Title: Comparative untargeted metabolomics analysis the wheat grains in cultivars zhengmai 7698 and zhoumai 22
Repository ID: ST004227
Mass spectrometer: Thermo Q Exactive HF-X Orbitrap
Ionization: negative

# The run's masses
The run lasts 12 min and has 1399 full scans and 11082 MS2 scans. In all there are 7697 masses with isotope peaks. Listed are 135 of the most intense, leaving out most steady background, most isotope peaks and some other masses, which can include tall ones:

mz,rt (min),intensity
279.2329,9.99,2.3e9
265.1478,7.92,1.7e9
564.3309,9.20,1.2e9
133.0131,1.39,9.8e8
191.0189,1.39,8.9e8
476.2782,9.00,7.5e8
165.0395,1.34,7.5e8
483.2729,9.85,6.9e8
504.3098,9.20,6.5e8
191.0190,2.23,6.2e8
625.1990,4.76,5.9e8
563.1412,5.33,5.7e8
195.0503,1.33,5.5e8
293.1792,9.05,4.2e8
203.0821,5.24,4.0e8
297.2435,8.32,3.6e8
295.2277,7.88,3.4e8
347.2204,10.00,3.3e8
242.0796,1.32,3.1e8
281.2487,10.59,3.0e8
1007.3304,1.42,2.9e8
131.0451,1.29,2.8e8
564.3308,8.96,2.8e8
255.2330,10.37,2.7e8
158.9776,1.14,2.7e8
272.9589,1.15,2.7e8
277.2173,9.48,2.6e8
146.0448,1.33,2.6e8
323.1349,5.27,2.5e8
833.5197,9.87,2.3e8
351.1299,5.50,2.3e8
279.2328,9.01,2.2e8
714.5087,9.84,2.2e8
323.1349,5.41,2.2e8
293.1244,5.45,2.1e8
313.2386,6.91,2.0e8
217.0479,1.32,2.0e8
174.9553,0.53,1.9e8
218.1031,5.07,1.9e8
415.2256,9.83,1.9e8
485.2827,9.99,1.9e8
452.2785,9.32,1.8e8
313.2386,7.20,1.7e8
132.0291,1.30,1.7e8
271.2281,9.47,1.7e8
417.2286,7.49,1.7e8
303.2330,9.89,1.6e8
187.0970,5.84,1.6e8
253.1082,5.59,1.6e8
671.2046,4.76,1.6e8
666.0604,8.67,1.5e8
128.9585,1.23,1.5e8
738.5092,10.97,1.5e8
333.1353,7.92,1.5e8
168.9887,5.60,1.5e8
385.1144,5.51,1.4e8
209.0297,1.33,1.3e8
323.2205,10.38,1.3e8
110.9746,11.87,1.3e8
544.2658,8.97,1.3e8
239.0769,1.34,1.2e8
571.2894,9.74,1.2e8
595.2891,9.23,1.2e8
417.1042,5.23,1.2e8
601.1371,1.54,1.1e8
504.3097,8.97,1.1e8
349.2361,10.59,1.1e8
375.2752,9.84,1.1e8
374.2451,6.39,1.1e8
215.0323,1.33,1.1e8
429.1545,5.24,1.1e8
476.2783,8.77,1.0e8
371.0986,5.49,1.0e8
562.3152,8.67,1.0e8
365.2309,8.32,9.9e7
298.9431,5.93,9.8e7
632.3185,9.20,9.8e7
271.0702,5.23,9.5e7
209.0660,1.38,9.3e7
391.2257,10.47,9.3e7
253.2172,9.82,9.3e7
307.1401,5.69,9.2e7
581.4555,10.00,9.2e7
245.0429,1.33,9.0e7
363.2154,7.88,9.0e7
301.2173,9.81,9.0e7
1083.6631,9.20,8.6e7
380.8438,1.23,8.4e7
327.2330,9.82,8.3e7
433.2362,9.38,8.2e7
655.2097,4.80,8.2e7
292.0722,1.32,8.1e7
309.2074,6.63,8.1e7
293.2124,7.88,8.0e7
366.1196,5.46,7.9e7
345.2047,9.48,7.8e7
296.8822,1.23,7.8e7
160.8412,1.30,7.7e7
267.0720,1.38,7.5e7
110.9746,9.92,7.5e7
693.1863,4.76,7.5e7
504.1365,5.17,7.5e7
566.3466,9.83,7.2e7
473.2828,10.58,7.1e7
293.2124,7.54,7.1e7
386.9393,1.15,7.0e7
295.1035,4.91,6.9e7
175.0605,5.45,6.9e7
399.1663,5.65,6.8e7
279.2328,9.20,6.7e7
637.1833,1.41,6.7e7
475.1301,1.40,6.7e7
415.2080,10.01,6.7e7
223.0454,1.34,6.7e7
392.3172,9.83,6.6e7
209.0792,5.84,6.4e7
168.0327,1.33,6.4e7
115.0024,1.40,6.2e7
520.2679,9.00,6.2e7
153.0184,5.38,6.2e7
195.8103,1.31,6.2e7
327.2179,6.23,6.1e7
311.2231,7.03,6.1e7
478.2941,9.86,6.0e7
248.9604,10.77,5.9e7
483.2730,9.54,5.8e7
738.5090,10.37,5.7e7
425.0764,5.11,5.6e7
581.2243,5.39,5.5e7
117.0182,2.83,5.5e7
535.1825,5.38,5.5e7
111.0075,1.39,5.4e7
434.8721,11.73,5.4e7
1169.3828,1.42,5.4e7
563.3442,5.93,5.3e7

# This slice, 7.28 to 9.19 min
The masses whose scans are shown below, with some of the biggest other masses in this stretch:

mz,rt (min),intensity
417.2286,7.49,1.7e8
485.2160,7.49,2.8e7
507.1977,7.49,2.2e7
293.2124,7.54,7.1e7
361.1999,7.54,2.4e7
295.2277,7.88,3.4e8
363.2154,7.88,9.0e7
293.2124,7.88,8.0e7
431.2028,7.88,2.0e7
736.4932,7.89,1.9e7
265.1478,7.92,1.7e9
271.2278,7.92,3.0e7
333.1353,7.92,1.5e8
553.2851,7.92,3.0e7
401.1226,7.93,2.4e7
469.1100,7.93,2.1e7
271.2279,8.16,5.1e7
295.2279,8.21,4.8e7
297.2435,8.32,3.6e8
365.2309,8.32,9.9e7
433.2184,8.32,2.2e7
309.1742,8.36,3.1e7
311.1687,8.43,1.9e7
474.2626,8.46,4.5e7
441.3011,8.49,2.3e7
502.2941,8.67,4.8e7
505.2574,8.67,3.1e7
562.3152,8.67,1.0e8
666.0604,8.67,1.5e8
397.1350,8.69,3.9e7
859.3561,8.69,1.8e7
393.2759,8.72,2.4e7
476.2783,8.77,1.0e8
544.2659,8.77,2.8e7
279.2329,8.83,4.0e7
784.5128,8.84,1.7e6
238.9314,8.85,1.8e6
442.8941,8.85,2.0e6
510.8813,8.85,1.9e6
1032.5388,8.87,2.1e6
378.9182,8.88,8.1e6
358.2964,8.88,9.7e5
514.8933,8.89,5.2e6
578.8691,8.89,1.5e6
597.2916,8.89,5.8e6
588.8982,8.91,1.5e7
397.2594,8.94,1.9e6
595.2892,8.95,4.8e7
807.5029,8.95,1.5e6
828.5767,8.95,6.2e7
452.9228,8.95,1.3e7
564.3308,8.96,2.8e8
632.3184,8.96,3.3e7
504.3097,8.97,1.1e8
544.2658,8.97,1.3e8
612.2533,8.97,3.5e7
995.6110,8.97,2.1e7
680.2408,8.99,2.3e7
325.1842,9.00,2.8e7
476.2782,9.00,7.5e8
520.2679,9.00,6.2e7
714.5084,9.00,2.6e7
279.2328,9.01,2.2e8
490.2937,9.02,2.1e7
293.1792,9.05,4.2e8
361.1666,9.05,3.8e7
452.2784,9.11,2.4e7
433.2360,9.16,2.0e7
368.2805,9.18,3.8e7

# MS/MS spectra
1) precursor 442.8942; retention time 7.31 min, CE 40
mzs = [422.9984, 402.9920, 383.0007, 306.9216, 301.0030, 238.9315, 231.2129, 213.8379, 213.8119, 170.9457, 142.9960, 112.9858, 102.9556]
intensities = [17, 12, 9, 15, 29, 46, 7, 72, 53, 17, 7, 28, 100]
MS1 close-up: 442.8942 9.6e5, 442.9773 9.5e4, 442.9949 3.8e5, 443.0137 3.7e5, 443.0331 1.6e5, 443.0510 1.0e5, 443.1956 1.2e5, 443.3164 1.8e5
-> Reads as inorganic or metal-containing ion. The spectrum may be mixed.

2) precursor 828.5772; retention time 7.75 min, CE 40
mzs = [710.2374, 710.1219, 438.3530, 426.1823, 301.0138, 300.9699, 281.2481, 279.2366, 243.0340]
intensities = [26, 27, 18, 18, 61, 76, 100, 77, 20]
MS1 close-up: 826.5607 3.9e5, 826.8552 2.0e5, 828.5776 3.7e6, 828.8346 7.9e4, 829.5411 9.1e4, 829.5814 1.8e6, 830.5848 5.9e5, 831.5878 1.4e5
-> Composition C45H83NO10P-; not identified further.

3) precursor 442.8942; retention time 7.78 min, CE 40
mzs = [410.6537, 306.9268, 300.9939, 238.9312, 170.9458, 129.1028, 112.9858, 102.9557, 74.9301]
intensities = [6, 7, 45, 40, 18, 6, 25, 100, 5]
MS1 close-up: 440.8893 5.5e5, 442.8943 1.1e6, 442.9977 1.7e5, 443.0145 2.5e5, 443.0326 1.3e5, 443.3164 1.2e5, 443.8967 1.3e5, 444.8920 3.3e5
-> Reads as inorganic or metal-containing ion.

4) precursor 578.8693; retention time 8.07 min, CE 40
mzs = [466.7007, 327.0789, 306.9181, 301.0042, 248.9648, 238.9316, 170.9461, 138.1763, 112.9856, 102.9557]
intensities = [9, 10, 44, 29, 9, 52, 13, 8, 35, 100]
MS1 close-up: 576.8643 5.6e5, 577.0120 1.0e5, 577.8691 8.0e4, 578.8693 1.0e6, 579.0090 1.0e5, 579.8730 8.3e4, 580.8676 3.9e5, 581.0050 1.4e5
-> Reads as inorganic or metal-containing ion.

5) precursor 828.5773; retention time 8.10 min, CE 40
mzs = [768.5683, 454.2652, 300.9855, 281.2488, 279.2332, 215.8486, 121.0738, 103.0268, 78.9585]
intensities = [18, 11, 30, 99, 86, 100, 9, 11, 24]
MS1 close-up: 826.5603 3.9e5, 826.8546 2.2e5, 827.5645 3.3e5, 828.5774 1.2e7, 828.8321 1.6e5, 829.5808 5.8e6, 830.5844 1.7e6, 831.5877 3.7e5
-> Best ion formula, uncertain: C45H83NO10P-. A better scan would help confirm this.

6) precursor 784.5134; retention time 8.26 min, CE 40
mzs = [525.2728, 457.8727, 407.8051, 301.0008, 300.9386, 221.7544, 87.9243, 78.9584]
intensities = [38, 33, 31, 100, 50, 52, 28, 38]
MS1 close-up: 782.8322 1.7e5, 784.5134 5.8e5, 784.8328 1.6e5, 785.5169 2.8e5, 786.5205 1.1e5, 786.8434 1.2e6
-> Best ion formula, uncertain: C42H75NO10P-.

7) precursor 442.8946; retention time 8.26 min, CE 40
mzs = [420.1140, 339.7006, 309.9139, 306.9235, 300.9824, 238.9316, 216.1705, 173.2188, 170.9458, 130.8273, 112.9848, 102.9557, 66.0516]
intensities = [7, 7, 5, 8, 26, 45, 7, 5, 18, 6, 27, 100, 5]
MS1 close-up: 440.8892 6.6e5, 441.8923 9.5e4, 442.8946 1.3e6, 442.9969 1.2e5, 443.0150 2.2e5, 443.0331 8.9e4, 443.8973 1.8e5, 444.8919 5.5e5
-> Reads as inorganic or metal-containing ion.

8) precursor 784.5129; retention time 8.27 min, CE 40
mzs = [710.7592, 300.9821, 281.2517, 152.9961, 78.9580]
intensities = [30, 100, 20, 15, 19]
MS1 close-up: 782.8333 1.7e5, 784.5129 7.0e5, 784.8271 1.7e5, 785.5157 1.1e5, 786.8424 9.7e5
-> Best ion formula, uncertain: C42H75NO10P-. Much of the strong signal is not assigned to this ion.

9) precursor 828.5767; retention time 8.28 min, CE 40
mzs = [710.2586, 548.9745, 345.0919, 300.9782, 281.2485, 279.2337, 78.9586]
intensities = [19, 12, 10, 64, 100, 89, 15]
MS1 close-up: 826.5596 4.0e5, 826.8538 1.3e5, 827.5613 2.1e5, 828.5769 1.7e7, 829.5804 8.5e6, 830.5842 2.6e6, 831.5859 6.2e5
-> Composition C45H83NO10P-; not identified further. A better scan would help confirm this.

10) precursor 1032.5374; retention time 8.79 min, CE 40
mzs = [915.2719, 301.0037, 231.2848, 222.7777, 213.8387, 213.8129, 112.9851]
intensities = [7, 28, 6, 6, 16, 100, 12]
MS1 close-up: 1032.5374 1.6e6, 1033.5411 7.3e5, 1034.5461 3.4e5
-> Best ion formula, uncertain: C50H82NO21-. Much of the strong signal is not assigned to this ion.

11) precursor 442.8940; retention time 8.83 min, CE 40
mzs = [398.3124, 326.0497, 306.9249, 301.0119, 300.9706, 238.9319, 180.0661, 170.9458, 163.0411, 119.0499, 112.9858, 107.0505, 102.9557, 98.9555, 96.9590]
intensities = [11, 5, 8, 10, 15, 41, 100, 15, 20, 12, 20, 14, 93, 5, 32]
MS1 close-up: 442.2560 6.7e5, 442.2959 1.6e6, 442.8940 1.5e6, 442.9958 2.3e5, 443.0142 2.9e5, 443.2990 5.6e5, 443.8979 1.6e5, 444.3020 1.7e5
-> Reads as inorganic or metal-containing ion. The spectrum may be mixed.

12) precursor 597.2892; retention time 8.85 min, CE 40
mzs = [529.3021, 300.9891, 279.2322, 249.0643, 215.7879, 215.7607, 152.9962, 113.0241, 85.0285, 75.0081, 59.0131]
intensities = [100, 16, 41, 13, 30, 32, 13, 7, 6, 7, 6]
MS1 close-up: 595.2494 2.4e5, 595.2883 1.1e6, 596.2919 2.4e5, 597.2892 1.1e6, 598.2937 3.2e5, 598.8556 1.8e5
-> Not annotated.

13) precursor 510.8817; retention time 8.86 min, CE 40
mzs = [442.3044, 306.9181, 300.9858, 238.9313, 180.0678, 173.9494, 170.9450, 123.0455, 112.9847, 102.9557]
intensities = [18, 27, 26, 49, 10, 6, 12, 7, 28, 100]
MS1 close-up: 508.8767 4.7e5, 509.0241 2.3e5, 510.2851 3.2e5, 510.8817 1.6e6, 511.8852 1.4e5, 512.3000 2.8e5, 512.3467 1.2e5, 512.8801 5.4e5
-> Reads as inorganic or metal-containing ion.

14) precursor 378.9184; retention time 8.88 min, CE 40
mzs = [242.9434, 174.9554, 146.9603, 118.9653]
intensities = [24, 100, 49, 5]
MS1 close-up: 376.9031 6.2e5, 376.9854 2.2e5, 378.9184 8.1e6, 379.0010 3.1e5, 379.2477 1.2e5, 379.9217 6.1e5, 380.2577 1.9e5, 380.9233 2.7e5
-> Reads as inorganic or metal-containing ion.

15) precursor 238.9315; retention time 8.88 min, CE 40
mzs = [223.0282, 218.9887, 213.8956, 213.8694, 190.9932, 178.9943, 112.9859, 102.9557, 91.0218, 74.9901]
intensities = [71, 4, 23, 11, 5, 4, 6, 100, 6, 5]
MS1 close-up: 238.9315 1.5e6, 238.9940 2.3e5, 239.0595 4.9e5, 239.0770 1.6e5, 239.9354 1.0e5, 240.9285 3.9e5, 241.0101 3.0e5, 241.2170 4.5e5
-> Likely salt cluster ion: C3H3O6ClNa3-.

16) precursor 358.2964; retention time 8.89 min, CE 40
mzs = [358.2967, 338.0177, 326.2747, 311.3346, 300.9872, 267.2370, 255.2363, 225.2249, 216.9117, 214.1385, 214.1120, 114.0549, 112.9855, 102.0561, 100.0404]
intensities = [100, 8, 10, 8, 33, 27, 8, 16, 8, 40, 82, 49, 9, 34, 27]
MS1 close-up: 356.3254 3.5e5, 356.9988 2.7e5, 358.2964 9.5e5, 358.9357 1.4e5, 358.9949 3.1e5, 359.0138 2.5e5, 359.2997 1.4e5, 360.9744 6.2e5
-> Unassigned.

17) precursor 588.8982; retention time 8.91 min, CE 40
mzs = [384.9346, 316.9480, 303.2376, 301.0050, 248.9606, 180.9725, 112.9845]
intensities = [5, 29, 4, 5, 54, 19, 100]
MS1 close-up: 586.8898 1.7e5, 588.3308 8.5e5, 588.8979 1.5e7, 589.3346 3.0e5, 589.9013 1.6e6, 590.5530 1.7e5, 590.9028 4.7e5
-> Reads as inorganic or metal-containing ion.

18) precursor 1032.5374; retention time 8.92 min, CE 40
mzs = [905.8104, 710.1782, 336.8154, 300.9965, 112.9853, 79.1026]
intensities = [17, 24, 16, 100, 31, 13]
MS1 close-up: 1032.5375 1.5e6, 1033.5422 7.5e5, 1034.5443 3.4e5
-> Tentatively Tomatine, CC1CCC2(NC1)OC1CC3C4CCC5CC(OC6OC(CO)C(OC7OC(CO)C(O)C(OC8OCC(O)C(O)C8O)C7OC7OC(CO)C(O)C(O)C7O)C(O)C6O)CCC5(C)C4CCC3(C)C1C2C or a related isomer (C50H83NO21, [M-H]-).

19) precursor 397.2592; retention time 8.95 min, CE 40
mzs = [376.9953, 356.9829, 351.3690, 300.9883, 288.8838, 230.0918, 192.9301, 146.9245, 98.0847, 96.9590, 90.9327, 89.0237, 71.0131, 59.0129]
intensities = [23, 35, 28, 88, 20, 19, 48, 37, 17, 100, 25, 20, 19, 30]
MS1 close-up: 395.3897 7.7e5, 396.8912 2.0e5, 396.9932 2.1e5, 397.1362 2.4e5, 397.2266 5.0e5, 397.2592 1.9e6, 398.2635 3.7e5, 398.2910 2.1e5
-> Best ion formula, uncertain: C22H37O6-. A better scan would help confirm this.

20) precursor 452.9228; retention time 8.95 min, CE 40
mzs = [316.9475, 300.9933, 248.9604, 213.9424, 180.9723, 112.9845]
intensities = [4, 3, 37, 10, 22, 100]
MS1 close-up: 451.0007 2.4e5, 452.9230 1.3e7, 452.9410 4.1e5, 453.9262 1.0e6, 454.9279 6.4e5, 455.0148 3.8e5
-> Reads as inorganic or metal-containing ion.

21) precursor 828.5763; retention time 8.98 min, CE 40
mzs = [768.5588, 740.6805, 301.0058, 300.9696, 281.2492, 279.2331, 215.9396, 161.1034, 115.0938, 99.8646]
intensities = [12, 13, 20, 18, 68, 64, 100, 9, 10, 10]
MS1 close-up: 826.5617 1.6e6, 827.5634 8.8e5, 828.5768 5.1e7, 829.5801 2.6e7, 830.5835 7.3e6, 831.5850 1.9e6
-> Composition C45H83NO10P-; not identified further.

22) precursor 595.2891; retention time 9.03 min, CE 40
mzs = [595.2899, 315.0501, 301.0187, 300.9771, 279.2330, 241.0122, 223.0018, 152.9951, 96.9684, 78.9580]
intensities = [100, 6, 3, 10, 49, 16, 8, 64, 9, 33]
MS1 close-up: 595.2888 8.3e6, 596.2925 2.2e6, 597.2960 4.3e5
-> C27H49O12P, seen as [M-H]-: LPI 18:2. Double-bond position and branching are not determined. Belongs to lysophosphatidylinositol.
Assigned peaks:
- 78.9580 = O3P-
- 96.9684 = H2O4P-
- 152.9951 = C3H6O5P-
- 315.0501 = C16H11O7-
- 595.2899 = precursor

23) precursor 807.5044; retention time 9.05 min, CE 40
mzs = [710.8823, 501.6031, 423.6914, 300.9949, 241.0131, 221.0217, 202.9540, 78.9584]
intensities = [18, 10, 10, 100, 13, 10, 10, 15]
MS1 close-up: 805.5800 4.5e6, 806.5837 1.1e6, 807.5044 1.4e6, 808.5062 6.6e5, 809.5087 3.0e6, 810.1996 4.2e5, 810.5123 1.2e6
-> Likely formula C41H77O13P ([M-H]-, ion C41H76O13P-). A better scan would help confirm this.
Assigned peaks:
- 78.9584 = O3P-
- 221.0217 = C7H10O6P-
- 300.9949 = C7H10O11P-

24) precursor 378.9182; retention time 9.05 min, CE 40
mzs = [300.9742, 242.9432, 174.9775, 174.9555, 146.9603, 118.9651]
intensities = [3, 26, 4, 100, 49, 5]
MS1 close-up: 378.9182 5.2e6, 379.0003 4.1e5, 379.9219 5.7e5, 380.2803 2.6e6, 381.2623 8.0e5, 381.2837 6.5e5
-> Reads as inorganic or metal-containing ion.

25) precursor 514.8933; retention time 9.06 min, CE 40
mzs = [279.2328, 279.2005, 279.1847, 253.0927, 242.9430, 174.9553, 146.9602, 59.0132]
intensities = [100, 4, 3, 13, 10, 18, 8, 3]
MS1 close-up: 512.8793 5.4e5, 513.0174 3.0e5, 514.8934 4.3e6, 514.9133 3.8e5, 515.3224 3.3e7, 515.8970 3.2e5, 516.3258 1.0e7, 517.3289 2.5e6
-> Reads as inorganic or metal-containing ion. A better scan would help confirm this. The spectrum may be mixed.

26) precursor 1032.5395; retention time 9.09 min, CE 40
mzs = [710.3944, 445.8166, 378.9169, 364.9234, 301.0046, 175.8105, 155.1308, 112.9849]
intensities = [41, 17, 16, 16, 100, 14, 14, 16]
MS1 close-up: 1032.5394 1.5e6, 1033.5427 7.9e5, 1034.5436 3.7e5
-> Tentatively Tomatine, CC1CCC2(NC1)OC1CC3C4CCC5CC(OC6OC(CO)C(OC7OC(CO)C(O)C(OC8OCC(O)C(O)C8O)C7OC7OC(CO)C(O)C(O)C7O)C(O)C6O)CCC5(C)C4CCC3(C)C1C2C or a related isomer (C50H83NO21, [M-H]-).
Possible structures for C50H83NO21 [M-H]- (probability):
- 0.29 Tomatine, CC1CCC2(NC1)OC1CC3C4CCC5CC(OC6OC(CO)C(OC7OC(CO)C(O)C(OC8OCC(O)C(O)C8O)C7OC7OC(CO)C(O)C(O)C7O)C(O)C6O)CCC5(C)C4CCC3(C)C1C2C
- 0.71 other
Assigned peaks:
- 301.0046 = C10H7NO10-•
- 710.3944 = C33H60NO15-

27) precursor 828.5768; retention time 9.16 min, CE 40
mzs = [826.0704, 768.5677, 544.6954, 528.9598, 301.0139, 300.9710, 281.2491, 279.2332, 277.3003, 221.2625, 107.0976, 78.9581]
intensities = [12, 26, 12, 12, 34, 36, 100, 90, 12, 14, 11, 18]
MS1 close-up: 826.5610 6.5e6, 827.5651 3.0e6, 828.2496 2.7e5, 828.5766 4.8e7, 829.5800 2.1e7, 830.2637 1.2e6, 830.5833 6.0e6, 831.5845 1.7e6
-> Composition C45H83NO10P-; not identified further.

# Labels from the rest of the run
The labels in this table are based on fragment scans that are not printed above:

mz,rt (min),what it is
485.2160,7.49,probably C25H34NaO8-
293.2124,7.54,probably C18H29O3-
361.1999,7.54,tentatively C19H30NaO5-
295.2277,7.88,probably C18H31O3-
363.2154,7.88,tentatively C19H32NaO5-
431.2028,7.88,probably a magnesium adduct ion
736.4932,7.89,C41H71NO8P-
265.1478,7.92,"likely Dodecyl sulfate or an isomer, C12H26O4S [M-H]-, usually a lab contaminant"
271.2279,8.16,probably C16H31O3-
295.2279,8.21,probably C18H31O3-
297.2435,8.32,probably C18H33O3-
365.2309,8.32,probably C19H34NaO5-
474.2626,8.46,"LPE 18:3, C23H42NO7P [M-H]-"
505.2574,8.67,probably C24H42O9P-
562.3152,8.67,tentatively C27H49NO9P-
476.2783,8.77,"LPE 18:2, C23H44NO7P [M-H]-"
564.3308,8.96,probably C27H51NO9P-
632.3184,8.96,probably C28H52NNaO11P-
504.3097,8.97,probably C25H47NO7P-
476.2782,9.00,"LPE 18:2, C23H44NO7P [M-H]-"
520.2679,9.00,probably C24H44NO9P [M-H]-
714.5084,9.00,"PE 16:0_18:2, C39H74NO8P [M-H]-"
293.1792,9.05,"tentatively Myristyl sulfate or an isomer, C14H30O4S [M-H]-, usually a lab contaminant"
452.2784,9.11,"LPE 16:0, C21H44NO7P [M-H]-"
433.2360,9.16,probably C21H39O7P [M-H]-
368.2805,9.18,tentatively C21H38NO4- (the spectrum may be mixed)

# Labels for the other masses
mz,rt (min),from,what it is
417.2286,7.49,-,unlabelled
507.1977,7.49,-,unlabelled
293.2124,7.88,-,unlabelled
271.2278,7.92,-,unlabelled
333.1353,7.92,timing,"probably [M-H+HCOONa]- of the molecule that gives 265.1478 (likely Dodecyl sulfate or an isomer), usually a lab contaminant"
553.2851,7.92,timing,"probably [2M+Na-2H]- of the molecule that gives 265.1478 (likely Dodecyl sulfate or an isomer), usually a lab contaminant"
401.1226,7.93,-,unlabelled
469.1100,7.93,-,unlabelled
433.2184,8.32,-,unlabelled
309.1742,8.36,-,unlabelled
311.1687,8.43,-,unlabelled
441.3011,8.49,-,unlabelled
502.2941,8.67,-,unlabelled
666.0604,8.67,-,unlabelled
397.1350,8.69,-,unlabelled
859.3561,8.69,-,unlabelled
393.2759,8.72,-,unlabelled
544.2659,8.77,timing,probably [M-H+HCOONa]- of the molecule that gives 476.2783 (LPE 18:2)
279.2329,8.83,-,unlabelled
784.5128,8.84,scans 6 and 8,tentatively C42H75NO10P-
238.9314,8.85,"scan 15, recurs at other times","probably a salt cluster ion (perhaps background, or a peak's tail)"
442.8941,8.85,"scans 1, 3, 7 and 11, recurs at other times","probably an inorganic or metal-containing ion (perhaps background, or a peak's tail)"
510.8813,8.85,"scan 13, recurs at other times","probably an inorganic or metal-containing ion (perhaps background, or a peak's tail)"
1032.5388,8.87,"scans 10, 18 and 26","tentatively Tomatine or an isomer, C50H83NO21 [M-H]-"
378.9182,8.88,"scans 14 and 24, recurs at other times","probably an inorganic or metal-containing ion (perhaps background, or a peak's tail)"
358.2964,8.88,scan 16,unlabelled
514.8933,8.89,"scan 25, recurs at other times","probably an inorganic or metal-containing ion (perhaps background, or a peak's tail)"
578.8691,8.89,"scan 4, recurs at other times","probably an inorganic or metal-containing ion (perhaps background, or a peak's tail)"
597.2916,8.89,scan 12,unlabelled
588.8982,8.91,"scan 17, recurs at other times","probably an inorganic or metal-containing ion (perhaps background, or a peak's tail)"
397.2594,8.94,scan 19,tentatively C22H37O6-
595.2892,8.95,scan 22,"putatively LPI 18:2, C27H49O12P [M-H]-"
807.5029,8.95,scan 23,probably C41H77O13P [M-H]-
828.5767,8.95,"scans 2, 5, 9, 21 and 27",probably C45H83NO10P-
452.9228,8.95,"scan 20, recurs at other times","probably an inorganic or metal-containing ion (perhaps background, or a peak's tail)"
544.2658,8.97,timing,probably [M-H+HCOONa]- of the molecule that gives 476.2782 (LPE 18:2)
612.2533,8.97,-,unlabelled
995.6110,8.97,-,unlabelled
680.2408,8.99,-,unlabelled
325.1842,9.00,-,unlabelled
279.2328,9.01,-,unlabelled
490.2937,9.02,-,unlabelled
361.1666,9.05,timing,"probably [M-H+HCOONa]- of the molecule that gives 293.1792 (tentatively Myristyl sulfate or an isomer), usually a lab contaminant"

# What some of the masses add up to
- At 7.92 min, 3 masses probably come from one molecule, likely Dodecyl sulfate or an isomer (C12H26O4S), usually a lab contaminant: 265.1478 [M-H]-, 333.1353 [M-H+HCOONa]- and 553.2851 [2M+Na-2H]-.
- At 8.77 min, 2 masses probably come from one molecule, LPE 18:2 (C23H44NO7P): 476.2783 [M-H]- and 544.2659 [M-H+HCOONa]-.
- At 9.00 min, 2 masses probably come from one molecule, LPE 18:2 (C23H44NO7P): 476.2782 [M-H]- and 544.2658 [M-H+HCOONa]-.
- At 9.05 min, 2 masses probably come from one molecule, tentatively Myristyl sulfate or an isomer (C14H30O4S), usually a lab contaminant: 293.1792 [M-H]- and 361.1666 [M-H+HCOONa]-.